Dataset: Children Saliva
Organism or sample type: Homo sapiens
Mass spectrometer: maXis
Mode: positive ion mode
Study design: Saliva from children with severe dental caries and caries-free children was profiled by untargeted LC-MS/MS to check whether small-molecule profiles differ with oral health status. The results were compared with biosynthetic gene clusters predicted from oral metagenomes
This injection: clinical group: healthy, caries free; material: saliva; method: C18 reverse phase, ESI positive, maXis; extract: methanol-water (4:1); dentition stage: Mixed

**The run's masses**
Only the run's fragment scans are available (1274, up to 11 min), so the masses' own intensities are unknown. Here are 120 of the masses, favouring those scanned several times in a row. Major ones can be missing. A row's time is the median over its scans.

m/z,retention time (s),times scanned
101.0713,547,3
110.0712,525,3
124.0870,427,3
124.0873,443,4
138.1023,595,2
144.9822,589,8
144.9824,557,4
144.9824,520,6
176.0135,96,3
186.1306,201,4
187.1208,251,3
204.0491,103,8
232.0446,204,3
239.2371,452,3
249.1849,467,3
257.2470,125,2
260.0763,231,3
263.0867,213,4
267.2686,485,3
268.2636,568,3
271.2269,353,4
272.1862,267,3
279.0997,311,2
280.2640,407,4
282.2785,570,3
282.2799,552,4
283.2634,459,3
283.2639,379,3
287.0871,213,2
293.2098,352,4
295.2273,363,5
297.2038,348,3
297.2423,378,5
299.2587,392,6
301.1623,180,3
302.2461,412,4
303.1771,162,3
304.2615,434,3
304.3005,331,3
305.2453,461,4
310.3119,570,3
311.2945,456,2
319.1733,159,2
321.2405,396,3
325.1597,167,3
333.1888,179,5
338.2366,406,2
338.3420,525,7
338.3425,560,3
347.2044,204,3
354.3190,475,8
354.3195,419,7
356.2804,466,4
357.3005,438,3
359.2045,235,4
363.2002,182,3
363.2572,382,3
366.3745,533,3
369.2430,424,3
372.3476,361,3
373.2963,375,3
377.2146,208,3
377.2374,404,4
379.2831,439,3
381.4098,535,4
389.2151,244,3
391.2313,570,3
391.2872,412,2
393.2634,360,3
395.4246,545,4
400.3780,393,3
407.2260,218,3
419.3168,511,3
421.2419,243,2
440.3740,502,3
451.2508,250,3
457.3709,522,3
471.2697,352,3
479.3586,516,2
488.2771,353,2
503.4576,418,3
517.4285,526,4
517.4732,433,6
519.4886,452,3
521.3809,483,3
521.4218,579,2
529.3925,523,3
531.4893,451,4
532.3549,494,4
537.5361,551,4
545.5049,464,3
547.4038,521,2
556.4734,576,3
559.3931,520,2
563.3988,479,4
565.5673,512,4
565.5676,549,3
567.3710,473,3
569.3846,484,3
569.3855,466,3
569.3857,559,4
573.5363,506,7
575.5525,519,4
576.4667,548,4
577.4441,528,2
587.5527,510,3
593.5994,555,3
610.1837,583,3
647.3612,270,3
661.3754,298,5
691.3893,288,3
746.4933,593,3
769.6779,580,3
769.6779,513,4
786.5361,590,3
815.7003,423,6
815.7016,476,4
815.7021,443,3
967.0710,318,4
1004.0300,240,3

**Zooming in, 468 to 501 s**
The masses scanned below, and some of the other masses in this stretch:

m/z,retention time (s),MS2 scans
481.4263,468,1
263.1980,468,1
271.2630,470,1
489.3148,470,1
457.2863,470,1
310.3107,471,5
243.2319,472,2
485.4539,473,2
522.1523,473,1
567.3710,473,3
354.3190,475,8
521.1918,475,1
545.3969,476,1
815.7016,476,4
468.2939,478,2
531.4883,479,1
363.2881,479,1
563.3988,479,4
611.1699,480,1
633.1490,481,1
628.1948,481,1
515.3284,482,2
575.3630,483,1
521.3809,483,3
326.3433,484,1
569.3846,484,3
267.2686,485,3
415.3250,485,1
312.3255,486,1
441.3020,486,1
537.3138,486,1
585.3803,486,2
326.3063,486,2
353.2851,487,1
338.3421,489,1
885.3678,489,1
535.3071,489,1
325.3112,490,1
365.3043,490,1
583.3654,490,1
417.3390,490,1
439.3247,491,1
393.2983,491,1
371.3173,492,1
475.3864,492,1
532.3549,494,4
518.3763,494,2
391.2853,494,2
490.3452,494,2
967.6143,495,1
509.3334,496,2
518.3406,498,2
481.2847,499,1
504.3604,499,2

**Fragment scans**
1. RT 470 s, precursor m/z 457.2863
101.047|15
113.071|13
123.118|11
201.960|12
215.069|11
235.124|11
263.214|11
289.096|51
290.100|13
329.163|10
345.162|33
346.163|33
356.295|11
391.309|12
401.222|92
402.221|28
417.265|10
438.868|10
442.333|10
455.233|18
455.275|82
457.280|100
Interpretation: Mass differences fit C4H8 to 401.222. Fragments with one fitting formula: 123.118 C9H15+, 113.071 C5H9N2O+.

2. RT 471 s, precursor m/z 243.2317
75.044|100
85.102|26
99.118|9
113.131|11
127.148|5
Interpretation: The ion is C15H31O2+.
Peaks: 127.148 C9H19+; 85.102 C6H13+; 75.044 C3H7O2+
Possible structures for C15H30O2 [M+H]+ (probability): Dodecyl propionate, CCCCCCCCCCCCOC(=O)CC: 29%; something else: 71%

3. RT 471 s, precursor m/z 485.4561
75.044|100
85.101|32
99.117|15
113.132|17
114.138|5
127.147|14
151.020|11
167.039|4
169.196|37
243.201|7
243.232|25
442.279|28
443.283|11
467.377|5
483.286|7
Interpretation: The ion is C30H61O4+.
Peaks: 243.232 C15H31O2+; 169.196 C12H25+; 113.132 C8H17+; 99.117 C7H15+; 85.101 C6H13+; 75.044 C3H7O2+
Possible structures for C15H30O2 [2M+H]+ (probability): Dodecyl propionate, CCCCCCCCCCCCOC(=O)CC: 23%; 2,5,7,7-tetramethyloctyl propanoate, CCC(=O)OCC(C)CCC(C)CC(C)(C)C: 6%; CCCCCC(CCCCC)COC(=O)CC (in silico): 3%; 2-butyloctyl propanoate, CCCCCCC(CCCC)COC(=O)CC (in silico): 3%; something else: 65%

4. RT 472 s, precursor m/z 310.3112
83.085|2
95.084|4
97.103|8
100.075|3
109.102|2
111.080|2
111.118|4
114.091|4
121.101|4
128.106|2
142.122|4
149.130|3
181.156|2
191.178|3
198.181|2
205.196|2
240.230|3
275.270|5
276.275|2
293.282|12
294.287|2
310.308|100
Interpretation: Likely the lipid FA 20:1 amide (C20H39NO, [M+H]+).

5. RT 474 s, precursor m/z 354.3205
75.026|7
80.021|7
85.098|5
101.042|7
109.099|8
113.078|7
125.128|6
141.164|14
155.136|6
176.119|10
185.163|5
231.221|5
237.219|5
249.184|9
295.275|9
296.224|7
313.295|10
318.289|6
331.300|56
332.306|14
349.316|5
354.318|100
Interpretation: Fragments with one fitting formula: 141.164 C10H21+.

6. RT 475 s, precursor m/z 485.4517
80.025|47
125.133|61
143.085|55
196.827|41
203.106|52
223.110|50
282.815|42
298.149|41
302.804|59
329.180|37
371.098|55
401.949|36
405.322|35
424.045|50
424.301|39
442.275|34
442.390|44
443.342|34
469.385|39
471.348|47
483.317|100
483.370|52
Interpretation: Fragments with one fitting formula: 143.085 C11H11+, 125.133 C9H17+.

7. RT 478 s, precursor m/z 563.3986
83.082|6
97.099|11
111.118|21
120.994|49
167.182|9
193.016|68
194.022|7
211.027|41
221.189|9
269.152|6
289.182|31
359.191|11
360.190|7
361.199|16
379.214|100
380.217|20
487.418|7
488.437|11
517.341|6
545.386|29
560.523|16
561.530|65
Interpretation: Likely formula C30H58O7S ([M+H]+, ion C30H59O7S+).
Peaks: 545.386 C30H57O6S+ (loss of H2O); 379.214 C18H35O6S+; 289.182 C15H29O3S+; 269.152 C18H21O2+; 221.189 C15H25O+; 211.027 C6H11O6S+; 193.016 C6H9O5S+; 111.118 C8H15+

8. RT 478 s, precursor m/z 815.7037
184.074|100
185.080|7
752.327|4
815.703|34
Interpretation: sphingomyelin; SM 42:1;O2; C47H95N2O6P; [M+H]+.
Peaks: 815.703 C47H96N2O6P+ precursor; 184.074 C5H15NO4P+

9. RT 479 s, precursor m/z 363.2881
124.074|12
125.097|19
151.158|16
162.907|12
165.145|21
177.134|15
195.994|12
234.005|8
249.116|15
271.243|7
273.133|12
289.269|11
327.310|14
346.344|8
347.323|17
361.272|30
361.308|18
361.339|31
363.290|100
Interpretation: Mass differences fit HCl to 327.310. Fragments with one fitting formula: 125.097 C8H13O+.

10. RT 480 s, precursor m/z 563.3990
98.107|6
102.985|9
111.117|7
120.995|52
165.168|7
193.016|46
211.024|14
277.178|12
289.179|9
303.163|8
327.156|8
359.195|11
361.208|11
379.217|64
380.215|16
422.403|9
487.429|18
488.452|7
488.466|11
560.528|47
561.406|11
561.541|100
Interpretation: Likely formula C30H58O7S ([M+H]+, ion C30H59O7S+).

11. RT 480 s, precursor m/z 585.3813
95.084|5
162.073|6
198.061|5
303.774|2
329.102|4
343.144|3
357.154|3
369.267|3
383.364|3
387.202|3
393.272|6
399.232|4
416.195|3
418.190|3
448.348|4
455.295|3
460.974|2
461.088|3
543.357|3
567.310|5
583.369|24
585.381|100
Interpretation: Tentative composition C30H58NaO7S+. This ion alone may not settle the call.

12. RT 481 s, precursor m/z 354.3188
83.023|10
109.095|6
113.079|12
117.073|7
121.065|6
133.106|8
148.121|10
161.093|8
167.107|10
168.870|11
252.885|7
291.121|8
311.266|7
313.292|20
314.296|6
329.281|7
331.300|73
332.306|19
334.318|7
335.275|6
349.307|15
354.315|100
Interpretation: Fragments with one fitting formula: 83.023 C3H3N2O+.

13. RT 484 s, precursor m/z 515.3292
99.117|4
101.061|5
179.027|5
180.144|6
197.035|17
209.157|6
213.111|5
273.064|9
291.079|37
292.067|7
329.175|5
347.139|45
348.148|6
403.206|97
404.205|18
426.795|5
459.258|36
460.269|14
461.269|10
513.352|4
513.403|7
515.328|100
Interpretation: Likely formula C31H47O4P ([M+H]+, ion C31H48O4P+).
Peaks: 515.328 C31H48O4P+ precursor; 403.206 C23H32O4P+; 347.139 C19H24O4P+; 291.079 C15H16O4P+; 197.035 C9H10O3P+; 99.117 C7H15+
Possible structures for C31H47O4P [M+H]+ (probability): CC(=O)CP(=O)(Oc1ccc(C(C)(C)C)cc1C(C)(C)C)Oc1ccc(C(C)(C)C)cc1C(C)(C)C (in silico): 6%; CC(C)(C)c1cc2c(c(C(C)(C)C)c1)OP(=O)(O)Oc1c(cc(C(C)(C)C)cc1C(C)(C)C)CCC2: 6%; something else: 88%

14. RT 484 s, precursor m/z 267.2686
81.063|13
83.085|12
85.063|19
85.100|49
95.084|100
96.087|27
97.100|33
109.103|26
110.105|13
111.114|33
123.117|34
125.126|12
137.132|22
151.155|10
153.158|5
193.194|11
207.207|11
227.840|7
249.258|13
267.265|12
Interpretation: The ion is C18H35O+. This scan alone may not settle the call. Much of the strong signal is not assigned to this ion.

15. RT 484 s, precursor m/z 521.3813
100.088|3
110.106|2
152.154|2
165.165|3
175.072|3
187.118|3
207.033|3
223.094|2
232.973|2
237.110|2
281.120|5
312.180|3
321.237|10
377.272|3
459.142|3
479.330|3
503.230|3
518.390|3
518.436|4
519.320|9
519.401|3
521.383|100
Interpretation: Fragments with one fitting formula: 165.165 C12H21+.

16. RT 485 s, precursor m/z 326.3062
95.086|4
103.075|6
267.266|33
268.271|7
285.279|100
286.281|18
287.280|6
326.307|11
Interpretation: The ion is C20H40NO2+.
Peaks: 326.307 C20H40NO2+ precursor; 285.279 C18H37O2+ (loss of C2H3N); 267.266 C18H35O+ (loss of C2H5NO); 103.075 C5H11O2+; 95.086 C7H11+

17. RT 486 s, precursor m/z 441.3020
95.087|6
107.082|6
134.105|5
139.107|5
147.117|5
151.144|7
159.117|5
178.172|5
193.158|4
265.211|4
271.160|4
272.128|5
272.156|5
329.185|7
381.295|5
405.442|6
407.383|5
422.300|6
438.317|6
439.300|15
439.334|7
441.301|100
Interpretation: Fragments with one fitting formula: 159.117 C12H15+, 147.117 C11H15+.

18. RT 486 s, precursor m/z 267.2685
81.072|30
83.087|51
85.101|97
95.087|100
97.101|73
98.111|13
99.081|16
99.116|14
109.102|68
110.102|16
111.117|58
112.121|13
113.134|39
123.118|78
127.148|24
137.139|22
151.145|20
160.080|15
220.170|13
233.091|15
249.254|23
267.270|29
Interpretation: The ion is C18H35O+. This scan alone may not settle the call.

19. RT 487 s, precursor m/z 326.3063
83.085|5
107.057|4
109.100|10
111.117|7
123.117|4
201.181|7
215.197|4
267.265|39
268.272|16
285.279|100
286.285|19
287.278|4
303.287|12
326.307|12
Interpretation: The ion is C20H40NO2+.
Peaks: 326.307 C20H40NO2+ precursor; 285.279 C18H37O2+ (loss of C2H3N); 123.117 C9H15+; 111.117 C8H15+; 109.100 C8H13+; 83.085 C6H11+

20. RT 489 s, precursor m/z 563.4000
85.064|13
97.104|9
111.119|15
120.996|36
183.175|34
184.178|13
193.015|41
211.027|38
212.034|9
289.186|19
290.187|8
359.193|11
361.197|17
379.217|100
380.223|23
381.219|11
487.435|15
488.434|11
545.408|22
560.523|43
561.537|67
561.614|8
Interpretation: Likely formula C30H58O7S ([M+H]+, ion C30H59O7S+). This scan alone may not settle the call.
Peaks: 487.435 C29H59O5+ (loss of CO2S); 379.217 C18H35O6S+; 211.027 C6H11O6S+; 193.015 C6H9O5S+; 183.175 C12H23O+; 120.996 C3H5O3S+; 85.064 C5H9O+

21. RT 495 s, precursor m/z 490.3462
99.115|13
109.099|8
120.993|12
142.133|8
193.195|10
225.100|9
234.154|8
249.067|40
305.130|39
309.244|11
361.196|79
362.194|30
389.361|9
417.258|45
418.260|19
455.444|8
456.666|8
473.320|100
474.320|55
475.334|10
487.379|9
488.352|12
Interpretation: Tentative composition C31H44N3O2+. This scan alone may not settle the call.

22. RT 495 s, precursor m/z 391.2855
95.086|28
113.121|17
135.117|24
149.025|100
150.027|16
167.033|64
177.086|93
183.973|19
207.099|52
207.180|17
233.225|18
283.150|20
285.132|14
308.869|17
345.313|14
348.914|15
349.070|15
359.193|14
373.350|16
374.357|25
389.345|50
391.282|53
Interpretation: The ion is C24H39O4+. Much of the strong signal is not assigned to this ion.

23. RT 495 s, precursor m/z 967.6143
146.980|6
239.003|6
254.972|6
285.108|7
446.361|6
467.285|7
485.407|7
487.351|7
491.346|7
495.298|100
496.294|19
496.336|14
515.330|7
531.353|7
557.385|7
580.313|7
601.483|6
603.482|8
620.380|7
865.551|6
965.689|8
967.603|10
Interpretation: Likely formula C29H45O3P ([2M+Na]+, ion C58H90NaO6P2+). Likely class: Benzene and substituted derivatives. This ion alone may not settle the call.
Peaks: 967.603 C58H90NaO6P2+ precursor; 485.407 C27H59NaO3P+

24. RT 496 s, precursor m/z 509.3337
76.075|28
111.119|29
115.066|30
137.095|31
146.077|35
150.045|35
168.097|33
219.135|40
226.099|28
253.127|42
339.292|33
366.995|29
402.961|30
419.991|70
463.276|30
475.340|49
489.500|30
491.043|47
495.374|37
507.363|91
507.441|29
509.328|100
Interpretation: Fragments with one fitting formula: 76.075 C3H10NO+.

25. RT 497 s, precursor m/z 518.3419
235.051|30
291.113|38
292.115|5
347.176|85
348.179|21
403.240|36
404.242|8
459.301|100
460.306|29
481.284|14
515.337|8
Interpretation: Likely formula C30H45O4P ([M+NH4]+, ion C30H49NO4P+).
Peaks: 459.301 C28H44O3P+ (loss of C2H5NO); 403.240 C24H36O3P+; 347.176 C20H28O3P+; 291.113 C16H20O3P+; 235.051 C12H12O3P+
Possible structures for C30H45O4P [M+NH4]+ (probability): CC(=O)OP(Oc1ccc(C(C)(C)C)cc1C(C)(C)C)Oc1ccc(C(C)(C)C)cc1C(C)(C)C (in silico): 19%; something else: 81%

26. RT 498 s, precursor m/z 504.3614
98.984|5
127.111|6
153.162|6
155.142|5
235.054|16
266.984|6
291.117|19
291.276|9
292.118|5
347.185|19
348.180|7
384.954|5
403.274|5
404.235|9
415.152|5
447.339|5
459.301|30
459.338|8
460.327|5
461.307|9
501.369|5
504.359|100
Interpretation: Tentative composition C32H46N3O2+. This scan alone may not settle the call.

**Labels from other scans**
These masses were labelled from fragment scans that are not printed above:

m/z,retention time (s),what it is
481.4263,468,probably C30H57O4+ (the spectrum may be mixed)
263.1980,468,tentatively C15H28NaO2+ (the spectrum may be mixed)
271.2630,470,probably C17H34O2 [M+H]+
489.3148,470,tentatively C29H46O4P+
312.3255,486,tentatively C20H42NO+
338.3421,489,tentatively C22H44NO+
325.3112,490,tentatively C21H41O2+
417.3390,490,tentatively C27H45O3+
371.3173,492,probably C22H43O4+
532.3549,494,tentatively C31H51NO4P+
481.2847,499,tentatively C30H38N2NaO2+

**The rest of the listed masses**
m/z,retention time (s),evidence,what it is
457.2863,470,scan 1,no label
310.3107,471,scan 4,"likely FA 20:1 amide, C20H39NO [M+H]+"
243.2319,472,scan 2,C15H31O2+
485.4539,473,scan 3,C30H61O4+
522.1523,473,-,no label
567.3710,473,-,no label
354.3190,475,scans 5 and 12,no label
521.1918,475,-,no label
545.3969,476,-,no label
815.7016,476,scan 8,"SM 42:1;O2, C47H95N2O6P [M+H]+"
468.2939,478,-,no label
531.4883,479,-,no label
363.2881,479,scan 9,no label
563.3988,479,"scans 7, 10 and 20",probably C30H58O7S [M+H]+
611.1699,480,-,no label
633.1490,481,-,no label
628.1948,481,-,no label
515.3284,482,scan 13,probably C31H47O4P [M+H]+
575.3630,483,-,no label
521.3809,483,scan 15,no label
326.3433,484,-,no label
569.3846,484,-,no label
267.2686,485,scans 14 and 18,probably C18H35O+ (the spectrum may be mixed)
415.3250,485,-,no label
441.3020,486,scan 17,no label
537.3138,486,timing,probably [M+Na]+ of the molecule that gives 515.3284 (C31H47O4P)
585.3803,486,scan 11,tentatively C30H58NaO7S+
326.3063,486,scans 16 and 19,C20H40NO2+
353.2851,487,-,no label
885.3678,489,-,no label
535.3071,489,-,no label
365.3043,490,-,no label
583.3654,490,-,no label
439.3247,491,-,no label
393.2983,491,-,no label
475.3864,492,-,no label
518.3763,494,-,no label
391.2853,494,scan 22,probably C24H39O4+ (the spectrum may be mixed)
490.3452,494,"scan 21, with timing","tentatively C31H44N3O2+, though it may just be [M+NH4]+ of the molecule that gives 967.6143 (C29H45O3P)"
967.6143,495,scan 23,probably C29H45O3P [2M+Na]+
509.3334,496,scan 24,no label
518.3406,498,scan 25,probably C30H45O4P [M+NH4]+
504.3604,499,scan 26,tentatively C32H46N3O2+

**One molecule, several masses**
- At 482 s, 2 masses probably come from one molecule, C31H47O4P: 515.3284 [M+H]+ and 537.3138 [M+Na]+.